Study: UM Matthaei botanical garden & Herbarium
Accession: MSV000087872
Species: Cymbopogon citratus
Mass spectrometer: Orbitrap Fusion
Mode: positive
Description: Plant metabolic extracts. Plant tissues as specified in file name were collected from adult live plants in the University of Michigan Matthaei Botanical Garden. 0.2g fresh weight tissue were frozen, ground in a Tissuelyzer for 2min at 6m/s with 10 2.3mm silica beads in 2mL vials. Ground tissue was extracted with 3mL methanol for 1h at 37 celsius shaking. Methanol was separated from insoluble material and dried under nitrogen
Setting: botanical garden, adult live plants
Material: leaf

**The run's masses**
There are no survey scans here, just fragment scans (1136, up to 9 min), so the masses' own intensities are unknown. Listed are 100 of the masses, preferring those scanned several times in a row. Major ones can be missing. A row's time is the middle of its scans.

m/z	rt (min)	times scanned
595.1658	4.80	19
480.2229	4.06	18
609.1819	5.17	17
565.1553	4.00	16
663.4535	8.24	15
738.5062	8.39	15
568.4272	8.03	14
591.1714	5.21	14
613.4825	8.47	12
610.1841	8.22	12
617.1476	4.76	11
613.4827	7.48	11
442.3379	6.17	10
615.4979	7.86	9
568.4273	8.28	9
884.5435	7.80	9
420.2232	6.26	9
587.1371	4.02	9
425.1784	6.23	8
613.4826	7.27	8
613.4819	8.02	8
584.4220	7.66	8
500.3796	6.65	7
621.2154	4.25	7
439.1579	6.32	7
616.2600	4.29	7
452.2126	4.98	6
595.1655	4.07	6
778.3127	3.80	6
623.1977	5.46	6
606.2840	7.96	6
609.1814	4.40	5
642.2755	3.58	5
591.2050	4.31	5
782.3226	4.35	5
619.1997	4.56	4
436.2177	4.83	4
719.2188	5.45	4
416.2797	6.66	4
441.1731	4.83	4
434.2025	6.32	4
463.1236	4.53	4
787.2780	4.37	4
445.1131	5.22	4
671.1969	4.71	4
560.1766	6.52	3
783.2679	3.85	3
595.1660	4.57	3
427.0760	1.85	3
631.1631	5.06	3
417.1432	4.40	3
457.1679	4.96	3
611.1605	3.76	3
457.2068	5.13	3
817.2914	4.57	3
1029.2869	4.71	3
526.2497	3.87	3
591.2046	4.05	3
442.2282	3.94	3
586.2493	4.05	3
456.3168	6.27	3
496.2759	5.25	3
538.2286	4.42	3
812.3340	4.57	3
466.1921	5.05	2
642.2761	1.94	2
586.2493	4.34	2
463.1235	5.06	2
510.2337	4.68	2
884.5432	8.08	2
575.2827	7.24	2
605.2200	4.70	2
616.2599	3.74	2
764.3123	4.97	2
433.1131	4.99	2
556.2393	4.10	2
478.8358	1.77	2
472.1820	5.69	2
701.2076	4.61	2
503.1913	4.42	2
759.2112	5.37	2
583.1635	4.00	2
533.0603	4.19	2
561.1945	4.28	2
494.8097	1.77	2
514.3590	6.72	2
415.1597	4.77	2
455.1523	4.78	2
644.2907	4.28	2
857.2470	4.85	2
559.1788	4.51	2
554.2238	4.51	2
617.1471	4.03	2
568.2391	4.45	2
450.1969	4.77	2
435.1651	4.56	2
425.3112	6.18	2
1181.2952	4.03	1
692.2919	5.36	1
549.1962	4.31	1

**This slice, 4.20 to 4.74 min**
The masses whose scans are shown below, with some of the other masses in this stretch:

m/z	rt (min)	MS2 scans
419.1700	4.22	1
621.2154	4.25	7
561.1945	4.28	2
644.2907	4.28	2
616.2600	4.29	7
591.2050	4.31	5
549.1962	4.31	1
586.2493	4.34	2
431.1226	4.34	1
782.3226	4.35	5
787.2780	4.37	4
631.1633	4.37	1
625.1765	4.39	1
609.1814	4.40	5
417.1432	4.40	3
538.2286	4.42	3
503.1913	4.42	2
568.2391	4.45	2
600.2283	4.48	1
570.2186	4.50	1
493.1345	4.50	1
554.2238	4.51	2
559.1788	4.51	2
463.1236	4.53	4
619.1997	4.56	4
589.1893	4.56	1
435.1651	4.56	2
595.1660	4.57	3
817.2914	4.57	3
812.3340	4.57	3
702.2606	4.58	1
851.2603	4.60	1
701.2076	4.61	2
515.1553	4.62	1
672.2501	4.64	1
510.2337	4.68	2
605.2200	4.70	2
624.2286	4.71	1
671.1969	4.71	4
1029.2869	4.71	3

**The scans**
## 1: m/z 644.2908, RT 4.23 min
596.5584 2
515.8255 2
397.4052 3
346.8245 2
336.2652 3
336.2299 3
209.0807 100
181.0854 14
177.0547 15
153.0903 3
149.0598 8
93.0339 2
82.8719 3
Ion C30H46NO14+, likely [M+NH4]+ of C30H42O14; structure open.
Annotated peaks:
m/z 149.0598 C9H9O2+
m/z 177.0547 C10H9O3+
m/z 181.0854 C10H13O3+
m/z 209.0807 C11H13O4+

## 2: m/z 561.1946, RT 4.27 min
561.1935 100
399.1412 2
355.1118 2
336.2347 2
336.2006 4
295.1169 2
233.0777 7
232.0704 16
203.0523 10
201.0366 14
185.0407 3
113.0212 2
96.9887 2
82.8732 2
Tentatively COc1ccc(C(OC2OC(CO)C(O)C(O)C2O)C(CO)Oc2ccc(C=CCO)cc2OC)cc1O or a related isomer (C26H34O12, [M+Na]+). This scan alone may not settle the call.
Annotated peaks:
m/z 113.0212 C3H6NaO3+
m/z 201.0366 C6H10NaO6+
m/z 203.0523 C6H12NaO6+
m/z 232.0704 C11H13NaO4+•
m/z 233.0777 C11H14NaO4+
m/z 399.1412 C20H24NaO7+
m/z 561.1935 C26H34NaO12+ precursor

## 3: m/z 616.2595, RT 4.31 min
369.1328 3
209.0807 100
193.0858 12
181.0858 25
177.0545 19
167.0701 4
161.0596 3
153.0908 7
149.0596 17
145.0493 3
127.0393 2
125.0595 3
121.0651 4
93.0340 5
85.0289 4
Tentatively COc1cc(C=CCO)cc(OC)c1OC(CO)C(O)c1cc(OC)c(OC2OC(CO)C(O)C(O)C2O)c(OC)c1 or a related isomer (C28H38O14, [M+NH4]+). Class: Lignan glycosides.
Annotated peaks:
m/z 85.0289 C4H5O2+
m/z 93.0340 C6H5O+
m/z 149.0596 C9H9O2+
m/z 153.0908 C9H13O2+
m/z 177.0545 C10H9O3+
m/z 181.0858 C10H13O3+
m/z 193.0858 C11H13O3+
m/z 209.0807 C11H13O4+
Ranked candidates for C28H38O14 [M+NH4]+:
COc1cc(C=CCO)cc(OC)c1OC(CO)C(O)c1cc(OC)c(OC2OC(CO)C(O)C(O)C2O)c(OC)c1: 0.11
COc1cc(C(O)C(COC2OC(CO)C(O)C(O)C2O)Oc2c(OC)cc(C=CCO)cc2OC)cc(OC)c1O: 0.09
COc1cc(C(O)C(CO)Oc2c(OC)cc(C=CCOC3OC(CO)C(O)C(O)C3O)cc2OC)cc(OC)c1O: 0.04
COc1cc(C(O)C(COC2C(O)OC(CO)C(O)C2O)Oc2c(OC)cc(C=CCO)cc2OC)cc(OC)c1O: 0.03
none of these: 0.73

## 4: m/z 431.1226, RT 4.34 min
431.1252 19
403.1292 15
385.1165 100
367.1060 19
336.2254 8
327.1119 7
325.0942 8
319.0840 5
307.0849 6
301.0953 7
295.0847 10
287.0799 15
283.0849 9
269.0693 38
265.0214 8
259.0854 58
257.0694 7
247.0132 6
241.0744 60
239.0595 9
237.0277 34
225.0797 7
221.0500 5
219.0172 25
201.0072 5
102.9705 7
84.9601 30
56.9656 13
Neutral losses: CO to 403.1292, CH2O2 to 385.1165, CH2O2 + H2O to 367.1060, C6H10O5 to 269.0693. Formula candidates: C16H23N4O8S+ 0.21.

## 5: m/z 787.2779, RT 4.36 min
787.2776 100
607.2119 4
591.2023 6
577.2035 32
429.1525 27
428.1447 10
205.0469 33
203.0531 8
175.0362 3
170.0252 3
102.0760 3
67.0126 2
Ion C37H48NaO17+, likely [M+Na]+ of C37H48O17; structure open.
Annotated peaks:
m/z 175.0362 C8H8NaO3+
m/z 203.0531 C6H12NaO6+
m/z 205.0469 C9H10NaO4+
m/z 428.1447 C21H25NaO8+•
m/z 429.1525 C21H26NaO8+
m/z 577.2035 C30H34NaO10+
m/z 787.2776 C37H48NaO17+ precursor

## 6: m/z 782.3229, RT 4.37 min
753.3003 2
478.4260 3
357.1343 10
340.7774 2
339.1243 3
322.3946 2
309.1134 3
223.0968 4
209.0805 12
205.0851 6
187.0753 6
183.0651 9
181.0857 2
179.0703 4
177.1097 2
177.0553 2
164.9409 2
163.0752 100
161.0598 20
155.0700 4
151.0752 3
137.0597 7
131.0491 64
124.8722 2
Elutes with scan 5, and together they fit one molecule, C37H48O17, as [M+Na]+ there and [M+NH4]+ here. So this ion is probably C37H52NO17+.
Annotated peaks:
m/z 131.0491 C9H7O+
m/z 137.0597 C8H9O2+
m/z 161.0598 C10H9O2+
m/z 163.0752 C10H11O2+
m/z 183.0651 C9H11O4+
m/z 187.0753 C12H11O2+
m/z 205.0851 C12H13O3+
m/z 209.0805 C11H13O4+
m/z 223.0968 C12H15O4+
m/z 357.1343 C20H21O6+

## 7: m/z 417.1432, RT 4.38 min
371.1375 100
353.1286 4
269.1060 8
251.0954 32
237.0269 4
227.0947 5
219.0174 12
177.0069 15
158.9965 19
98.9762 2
Likely metal adduct ion.

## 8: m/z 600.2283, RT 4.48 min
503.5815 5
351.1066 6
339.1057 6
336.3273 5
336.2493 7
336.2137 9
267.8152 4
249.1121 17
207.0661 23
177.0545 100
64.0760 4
Tentative composition C27H38NO14+.
Annotated peaks:
m/z 177.0545 C10H9O3+
m/z 207.0661 C11H11O4+
m/z 249.1121 C14H17O4+
m/z 351.1066 C17H19O8+

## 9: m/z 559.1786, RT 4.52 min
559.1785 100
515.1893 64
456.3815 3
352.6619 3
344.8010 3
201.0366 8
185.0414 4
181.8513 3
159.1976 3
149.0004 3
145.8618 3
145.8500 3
Ion C26H32NaO12+, likely [M+Na]+ of C26H32O12; structure open.
Annotated peaks:
m/z 185.0414 C6H10NaO5+
m/z 201.0366 C6H10NaO6+
m/z 515.1893 C25H32NaO10+
m/z 559.1785 C26H32NaO12+ precursor

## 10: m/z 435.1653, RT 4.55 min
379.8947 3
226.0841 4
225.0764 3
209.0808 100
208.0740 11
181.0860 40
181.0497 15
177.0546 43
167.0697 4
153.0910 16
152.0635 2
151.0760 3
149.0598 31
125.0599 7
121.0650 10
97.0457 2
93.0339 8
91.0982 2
Ion C22H27O9+, likely [M+H]+ of C22H26O9; structure open.
Annotated peaks:
m/z 93.0339 C6H5O+
m/z 121.0650 C8H9O+
m/z 125.0599 C7H9O2+
m/z 149.0598 C9H9O2+
m/z 153.0910 C9H13O2+
m/z 167.0697 C9H11O3+
m/z 177.0546 C10H9O3+
m/z 181.0497 C9H9O4+
m/z 181.0860 C10H13O3+
m/z 208.0740 C11H12O4+•
m/z 209.0808 C11H13O4+

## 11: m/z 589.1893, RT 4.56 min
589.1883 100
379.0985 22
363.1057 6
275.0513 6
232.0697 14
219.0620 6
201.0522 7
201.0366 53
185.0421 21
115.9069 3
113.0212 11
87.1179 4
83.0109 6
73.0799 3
Ion C27H34NaO13+, likely [M+Na]+ of C27H34O13; structure open.
Annotated peaks:
m/z 83.0109 C2H4NaO2+
m/z 87.1179 C6H15+
m/z 113.0212 C3H6NaO3+
m/z 185.0421 C6H10NaO5+
m/z 201.0366 C6H10NaO6+
m/z 201.0522 C10H10NaO3+
m/z 219.0620 C10H12NaO4+
m/z 232.0697 C11H13NaO4+•
m/z 363.1057 C16H20NaO8+
m/z 379.0985 C16H20NaO9+
m/z 589.1883 C27H34NaO13+ precursor

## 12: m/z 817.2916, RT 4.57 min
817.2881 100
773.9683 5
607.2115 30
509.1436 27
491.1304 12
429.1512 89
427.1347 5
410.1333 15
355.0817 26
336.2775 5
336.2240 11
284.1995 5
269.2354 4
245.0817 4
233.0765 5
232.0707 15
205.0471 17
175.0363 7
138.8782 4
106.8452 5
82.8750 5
Ion C38H50NaO18+, likely [M+Na]+ of C38H50O18; structure open. This scan alone may not settle the call.
Annotated peaks:
m/z 175.0363 C8H8NaO3+
m/z 205.0471 C9H10NaO4+
m/z 232.0707 C11H13NaO4+•
m/z 245.0817 C14H13O4+
m/z 355.0817 C19H15O7+
m/z 410.1333 C21H23NaO7+•
m/z 429.1512 C21H26NaO8+
m/z 491.1304 C25H24NaO9+
m/z 817.2881 C38H50NaO18+ precursor
Ranked candidates for C38H50O18 [M+Na]+:
COc1cc(C(O)C(CO)Oc2c(OC)cc(C(O)C(CO)Oc3c(OC)cc(C=CCO)cc3OC)cc2OC)ccc1OC1OC(CO)C(O)C(O)C1O (in silico): 0.10
none of these: 0.90

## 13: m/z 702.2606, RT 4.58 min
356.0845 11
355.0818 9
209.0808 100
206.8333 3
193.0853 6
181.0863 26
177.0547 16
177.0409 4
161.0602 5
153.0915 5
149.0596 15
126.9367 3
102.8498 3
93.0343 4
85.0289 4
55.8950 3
Composition C31H44NO17+; not identified further.
Annotated peaks:
m/z 93.0343 C6H5O+
m/z 149.0596 C9H9O2+
m/z 153.0915 C9H13O2+
m/z 161.0602 C10H9O2+
m/z 177.0547 C10H9O3+
m/z 181.0863 C10H13O3+
m/z 193.0853 C11H13O3+
m/z 209.0808 C11H13O4+
m/z 355.0818 C19H15O7+
m/z 356.0845 C11H18NO12+

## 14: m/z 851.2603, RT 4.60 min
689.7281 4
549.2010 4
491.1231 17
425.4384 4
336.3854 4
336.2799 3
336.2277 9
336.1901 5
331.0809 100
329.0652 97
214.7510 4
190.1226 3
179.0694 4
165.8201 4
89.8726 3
Ion C39H47O21+, likely [M+H]+ of C39H46O21; structure open. Class: Flavonoids.
Annotated peaks:
m/z 329.0652 C17H13O7+
m/z 331.0809 C17H15O7+
m/z 491.1231 C16H27O17+
m/z 549.2010 C20H37O17+

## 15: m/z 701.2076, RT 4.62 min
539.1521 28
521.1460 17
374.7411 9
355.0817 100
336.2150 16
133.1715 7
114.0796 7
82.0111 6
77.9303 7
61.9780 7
Tentative composition C32H38NaO16+. This ion alone may not settle the call.
Annotated peaks:
m/z 355.0817 C19H15O7+
m/z 521.1460 C19H30NaO15+
m/z 539.1521 C26H28NaO11+

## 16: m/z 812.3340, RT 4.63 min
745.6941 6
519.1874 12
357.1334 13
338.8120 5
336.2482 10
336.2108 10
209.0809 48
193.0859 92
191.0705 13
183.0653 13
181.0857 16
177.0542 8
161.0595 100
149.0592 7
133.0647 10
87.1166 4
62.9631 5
Elutes with scan 12, and together they fit one molecule, C38H50O18, as [M+Na]+ there and [M+NH4]+ here. The ion is then C38H54NO18+.
Annotated peaks:
m/z 87.1166 C6H15+
m/z 133.0647 C9H9O+
m/z 149.0592 C9H9O2+
m/z 161.0595 C10H9O2+
m/z 177.0542 C10H9O3+
m/z 181.0857 C10H13O3+
m/z 183.0653 C9H11O4+
m/z 191.0705 C11H11O3+
m/z 193.0859 C11H13O3+
m/z 209.0809 C11H13O4+
m/z 357.1334 C20H21O6+
m/z 519.1874 C26H31O11+

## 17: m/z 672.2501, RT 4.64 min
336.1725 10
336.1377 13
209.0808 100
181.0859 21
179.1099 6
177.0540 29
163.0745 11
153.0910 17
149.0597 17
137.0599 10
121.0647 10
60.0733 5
Ion C30H42NO16+, likely [M+NH4]+ of C30H38O16; structure open.
Annotated peaks:
m/z 121.0647 C8H9O+
m/z 137.0599 C8H9O2+
m/z 149.0597 C9H9O2+
m/z 153.0910 C9H13O2+
m/z 163.0745 C10H11O2+
m/z 177.0540 C10H9O3+
m/z 181.0859 C10H13O3+
m/z 209.0808 C11H13O4+
m/z 336.1377 C24H18NO+
m/z 336.1725 C22H24O3+•

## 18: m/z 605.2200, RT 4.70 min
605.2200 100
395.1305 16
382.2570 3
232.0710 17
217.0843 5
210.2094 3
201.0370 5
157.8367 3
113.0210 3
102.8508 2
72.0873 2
Ion C28H38NaO13+, likely [M+Na]+ of C28H38O13; structure open.
Annotated peaks:
m/z 113.0210 C3H6NaO3+
m/z 201.0370 C6H10NaO6+
m/z 217.0843 C11H14NaO3+
m/z 232.0710 C11H13NaO4+•
m/z 395.1305 C17H24NaO9+
m/z 605.2200 C28H38NaO13+ precursor
Ranked candidates for C28H38O13 [M+Na]+:
COc1cc(C=CCO)cc(OC)c1OC(C)C(O)c1cc(OC)c(OC2OC(CO)C(O)C(O)C2O)c(OC)c1: 0.46
none of these: 0.54

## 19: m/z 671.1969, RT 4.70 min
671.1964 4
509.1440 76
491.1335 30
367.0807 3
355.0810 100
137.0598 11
Composition C33H35O15+; not identified further.
Annotated peaks:
m/z 137.0598 C8H9O2+
m/z 355.0810 C19H15O7+
m/z 491.1335 C27H23O9+
m/z 509.1440 C27H25O10+
m/z 671.1964 C33H35O15+ precursor

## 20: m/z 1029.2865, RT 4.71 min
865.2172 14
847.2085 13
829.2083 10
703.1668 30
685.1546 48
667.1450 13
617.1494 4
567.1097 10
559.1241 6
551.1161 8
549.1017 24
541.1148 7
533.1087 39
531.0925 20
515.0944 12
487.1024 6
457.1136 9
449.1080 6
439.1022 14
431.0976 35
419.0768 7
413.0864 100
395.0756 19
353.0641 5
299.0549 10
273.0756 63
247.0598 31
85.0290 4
Tentative composition C48H53O25+.
Annotated peaks:
m/z 85.0290 C4H5O2+
m/z 247.0598 C13H11O5+
m/z 273.0756 C15H13O5+
m/z 299.0549 C16H11O6+
m/z 353.0641 C19H13O7+
m/z 395.0756 C21H15O8+
m/z 413.0864 C21H17O9+
m/z 419.0768 C23H15O8+
m/z 431.0976 C21H19O10+
m/z 439.1022 C23H19O9+
m/z 449.1080 C21H21O11+
m/z 457.1136 C23H21O10+
m/z 487.1024 C27H19O9+
m/z 617.1494 C29H29O15+
m/z 667.1450 C36H27O13+
m/z 685.1546 C36H29O14+
m/z 703.1668 C36H31O15+
m/z 829.2083 C35H41O23+
m/z 847.2085 C42H39O19+
m/z 865.2172 C42H41O20+

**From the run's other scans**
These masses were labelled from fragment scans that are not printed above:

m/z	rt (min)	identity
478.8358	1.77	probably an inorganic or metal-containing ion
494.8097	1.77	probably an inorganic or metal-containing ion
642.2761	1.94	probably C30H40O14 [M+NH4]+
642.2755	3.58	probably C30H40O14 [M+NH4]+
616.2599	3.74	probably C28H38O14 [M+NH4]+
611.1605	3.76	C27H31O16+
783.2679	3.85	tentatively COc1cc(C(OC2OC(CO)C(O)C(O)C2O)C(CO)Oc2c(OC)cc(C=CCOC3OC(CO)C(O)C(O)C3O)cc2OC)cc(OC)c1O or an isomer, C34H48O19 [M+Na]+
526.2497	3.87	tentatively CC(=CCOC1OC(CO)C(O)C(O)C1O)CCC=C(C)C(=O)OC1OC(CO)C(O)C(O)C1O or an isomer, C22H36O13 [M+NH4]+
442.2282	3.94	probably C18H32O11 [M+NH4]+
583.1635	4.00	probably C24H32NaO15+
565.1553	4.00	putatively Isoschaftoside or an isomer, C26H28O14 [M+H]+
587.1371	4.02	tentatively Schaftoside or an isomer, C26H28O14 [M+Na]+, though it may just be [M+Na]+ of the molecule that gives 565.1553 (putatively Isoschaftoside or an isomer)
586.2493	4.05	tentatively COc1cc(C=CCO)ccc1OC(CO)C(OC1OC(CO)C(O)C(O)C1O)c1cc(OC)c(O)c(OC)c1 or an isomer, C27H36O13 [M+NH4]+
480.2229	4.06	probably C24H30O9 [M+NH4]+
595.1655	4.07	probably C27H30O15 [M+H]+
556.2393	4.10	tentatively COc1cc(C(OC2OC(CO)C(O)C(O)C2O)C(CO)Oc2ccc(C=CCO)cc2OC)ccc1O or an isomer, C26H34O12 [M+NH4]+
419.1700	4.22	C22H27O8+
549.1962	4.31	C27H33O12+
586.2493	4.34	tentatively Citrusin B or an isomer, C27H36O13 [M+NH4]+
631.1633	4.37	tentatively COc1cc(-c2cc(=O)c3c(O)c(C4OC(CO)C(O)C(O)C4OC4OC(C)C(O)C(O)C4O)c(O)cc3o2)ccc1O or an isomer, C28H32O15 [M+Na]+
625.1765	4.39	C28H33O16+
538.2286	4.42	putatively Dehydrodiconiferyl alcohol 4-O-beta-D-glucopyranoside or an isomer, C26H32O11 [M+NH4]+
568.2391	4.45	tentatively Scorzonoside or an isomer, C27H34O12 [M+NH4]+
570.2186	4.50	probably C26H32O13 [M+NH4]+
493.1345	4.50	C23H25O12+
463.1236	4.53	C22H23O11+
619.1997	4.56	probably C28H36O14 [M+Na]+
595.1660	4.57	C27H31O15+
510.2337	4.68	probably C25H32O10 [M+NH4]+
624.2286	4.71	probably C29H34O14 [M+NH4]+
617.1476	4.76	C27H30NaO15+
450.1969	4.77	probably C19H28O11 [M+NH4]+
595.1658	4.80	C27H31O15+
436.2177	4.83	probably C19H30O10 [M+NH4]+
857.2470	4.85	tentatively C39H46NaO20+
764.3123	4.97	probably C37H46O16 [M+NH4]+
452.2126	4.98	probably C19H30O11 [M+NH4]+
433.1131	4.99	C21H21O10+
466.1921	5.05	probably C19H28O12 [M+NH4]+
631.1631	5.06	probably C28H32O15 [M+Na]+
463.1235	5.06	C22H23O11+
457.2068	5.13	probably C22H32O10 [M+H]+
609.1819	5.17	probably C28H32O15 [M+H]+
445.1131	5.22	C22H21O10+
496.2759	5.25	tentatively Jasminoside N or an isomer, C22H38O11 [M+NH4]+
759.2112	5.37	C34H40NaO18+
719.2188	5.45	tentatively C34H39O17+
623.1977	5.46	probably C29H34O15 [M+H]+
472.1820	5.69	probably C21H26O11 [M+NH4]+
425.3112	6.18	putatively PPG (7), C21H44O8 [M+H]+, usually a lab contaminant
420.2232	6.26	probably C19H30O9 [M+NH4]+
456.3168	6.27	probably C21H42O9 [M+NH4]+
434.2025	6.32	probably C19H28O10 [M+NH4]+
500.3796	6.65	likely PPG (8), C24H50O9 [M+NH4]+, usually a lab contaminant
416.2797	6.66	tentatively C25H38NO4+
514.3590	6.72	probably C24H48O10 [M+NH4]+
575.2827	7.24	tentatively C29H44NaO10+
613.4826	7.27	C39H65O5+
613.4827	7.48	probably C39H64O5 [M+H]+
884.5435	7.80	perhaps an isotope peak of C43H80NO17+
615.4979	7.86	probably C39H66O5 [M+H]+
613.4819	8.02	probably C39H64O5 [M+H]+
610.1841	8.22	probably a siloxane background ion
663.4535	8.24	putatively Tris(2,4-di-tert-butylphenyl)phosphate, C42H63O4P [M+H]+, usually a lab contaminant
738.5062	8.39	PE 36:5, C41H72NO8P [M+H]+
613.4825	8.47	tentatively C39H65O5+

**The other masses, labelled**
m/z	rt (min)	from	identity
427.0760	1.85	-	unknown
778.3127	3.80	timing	probably [M+NH4]+ of the molecule that gives 783.2679 (C34H48O19)
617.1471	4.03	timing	probably [M+Na]+ of the molecule that gives 595.1655 (C27H30O15)
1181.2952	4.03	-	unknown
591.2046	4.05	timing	probably [M+Na]+ of the molecule that gives 586.2493 (C27H36O13)
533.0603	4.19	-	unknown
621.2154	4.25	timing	probably [M+Na]+ of the molecule that gives 616.2600 (C28H38O14)
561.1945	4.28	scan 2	tentatively COc1ccc(C(OC2OC(CO)C(O)C(O)C2O)C(CO)Oc2ccc(C=CCO)cc2OC)cc1O or an isomer, C26H34O12 [M+Na]+
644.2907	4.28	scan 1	probably C30H42O14 [M+NH4]+
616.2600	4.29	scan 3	tentatively COc1cc(C=CCO)cc(OC)c1OC(CO)C(O)c1cc(OC)c(OC2OC(CO)C(O)C(O)C2O)c(OC)c1 or an isomer, C28H38O14 [M+NH4]+
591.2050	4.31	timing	probably [M+Na]+ of the molecule that gives 586.2493 (tentatively Citrusin B or an isomer)
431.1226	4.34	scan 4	unknown
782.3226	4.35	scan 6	probably C37H48O17 [M+NH4]+
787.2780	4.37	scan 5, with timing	probably [M+Na]+ of the molecule that gives 782.3226 (C37H48O17)
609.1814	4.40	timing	probably [M+H]+ of the molecule that gives 631.1633 (C28H32O15)
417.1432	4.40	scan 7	probably a metal adduct ion
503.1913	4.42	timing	probably [M+H-H2O]+ of the molecule that gives 538.2286 (C26H32O11)
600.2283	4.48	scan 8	tentatively C27H38NO14+
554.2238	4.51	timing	probably [M+NH4]+ of the molecule that gives 559.1788 (C26H32O12)
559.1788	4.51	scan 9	probably C26H32O12 [M+Na]+
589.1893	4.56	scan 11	probably C27H34O13 [M+Na]+
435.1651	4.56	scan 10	probably C22H26O9 [M+H]+
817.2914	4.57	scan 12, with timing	probably [M+Na]+ of the molecule that gives 812.3340 (C38H50O18)
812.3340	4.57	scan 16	probably C38H50O18 [M+NH4]+
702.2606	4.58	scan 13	C31H44NO17+
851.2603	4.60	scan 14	probably C39H46O21 [M+H]+
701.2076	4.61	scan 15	tentatively C32H38NaO16+
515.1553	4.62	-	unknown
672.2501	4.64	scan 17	probably C30H38O16 [M+NH4]+
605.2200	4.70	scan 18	probably C28H38O13 [M+Na]+
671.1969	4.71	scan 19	C33H35O15+
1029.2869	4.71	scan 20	tentatively C48H53O25+
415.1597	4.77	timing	probably [M+H-H2O]+ of the molecule that gives 450.1969 (C19H28O11)
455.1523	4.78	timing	probably [M+Na]+ of the molecule that gives 450.1969 (C19H28O11)
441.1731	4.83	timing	probably [M+Na]+ of the molecule that gives 436.2177 (C19H30O10)
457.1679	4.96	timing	probably [M+Na]+ of the molecule that gives 452.2126 (C19H30O11)
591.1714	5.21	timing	probably [M+H-H2O]+ of the molecule that gives 609.1819 (C28H32O15)
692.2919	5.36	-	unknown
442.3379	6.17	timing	probably [M+NH4]+ of the molecule that gives 425.3112 (putatively PPG (7)), usually a lab contaminant
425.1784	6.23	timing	probably [M+Na]+ of the molecule that gives 420.2232 (C19H30O9)
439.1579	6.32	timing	probably [M+Na]+ of the molecule that gives 434.2025 (C19H28O10)
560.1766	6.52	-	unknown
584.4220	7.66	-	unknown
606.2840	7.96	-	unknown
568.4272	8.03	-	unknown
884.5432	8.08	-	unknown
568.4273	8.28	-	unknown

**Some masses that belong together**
- At 3.85 min, 2 masses probably come from one molecule, tentatively COc1cc(C(OC2OC(CO)C(O)C(O)C2O)C(CO)Oc2c(OC)cc(C=CCOC3OC(CO)C(O)C(O)C3O)cc2OC)cc(OC)c1O or an isomer (C34H48O19): 783.2679 [M+Na]+ and 778.3127 [M+NH4]+.
- At 4.05 min, 2 masses probably come from one molecule, tentatively COc1cc(C=CCO)ccc1OC(CO)C(OC1OC(CO)C(O)C(O)C1O)c1cc(OC)c(O)c(OC)c1 or an isomer (C27H36O13): 586.2493 [M+NH4]+ and 591.2046 [M+Na]+.
- At 4.07 min, 2 masses probably come from one molecule, C27H30O15: 595.1655 [M+H]+ and 617.1471 [M+Na]+.
- At 4.29 min, 2 masses probably come from one molecule, tentatively COc1cc(C=CCO)cc(OC)c1OC(CO)C(O)c1cc(OC)c(OC2OC(CO)C(O)C(O)C2O)c(OC)c1 or an isomer (C28H38O14): 616.2600 [M+NH4]+ and 621.2154 [M+Na]+.
- At 4.34 min, 2 masses probably come from one molecule, tentatively Citrusin B or an isomer (C27H36O13): 586.2493 [M+NH4]+ and 591.2050 [M+Na]+.
- At 4.35 min, 2 masses probably come from one molecule, C37H48O17: 782.3226 [M+NH4]+ and 787.2780 [M+Na]+.
- At 4.37 min, 2 masses probably come from one molecule, tentatively COc1cc(-c2cc(=O)c3c(O)c(C4OC(CO)C(O)C(O)C4OC4OC(C)C(O)C(O)C4O)c(O)cc3o2)ccc1O or an isomer (C28H32O15): 631.1633 [M+Na]+ and 609.1814 [M+H]+.
- At 4.42 min, 2 masses probably come from one molecule, putatively Dehydrodiconiferyl alcohol 4-O-beta-D-glucopyranoside or an isomer (C26H32O11): 538.2286 [M+NH4]+ and 503.1913 [M+H-H2O]+.
- At 4.51 min, 2 masses probably come from one molecule, C26H32O12: 559.1788 [M+Na]+ and 554.2238 [M+NH4]+.
- At 4.57 min, 2 masses probably come from one molecule, C38H50O18: 812.3340 [M+NH4]+ and 817.2914 [M+Na]+.
- At 4.77 min, 3 masses probably come from one molecule, C19H28O11: 450.1969 [M+NH4]+, 455.1523 [M+Na]+ and 415.1597 [M+H-H2O]+.
- At 4.83 min, 2 masses probably come from one molecule, C19H30O10: 436.2177 [M+NH4]+ and 441.1731 [M+Na]+.
- At 4.98 min, 2 masses probably come from one molecule, C19H30O11: 452.2126 [M+NH4]+ and 457.1679 [M+Na]+.
- At 5.17 min, 2 masses probably come from one molecule, C28H32O15: 609.1819 [M+H]+ and 591.1714 [M+H-H2O]+.
- At 6.18 min, 2 masses probably come from one molecule, putatively PPG (7) (C21H44O8), usually a lab contaminant: 425.3112 [M+H]+ and 442.3379 [M+NH4]+.
- At 6.26 min, 2 masses probably come from one molecule, C19H30O9: 420.2232 [M+NH4]+ and 425.1784 [M+Na]+.
- At 6.32 min, 2 masses probably come from one molecule, C19H28O10: 434.2025 [M+NH4]+ and 439.1579 [M+Na]+.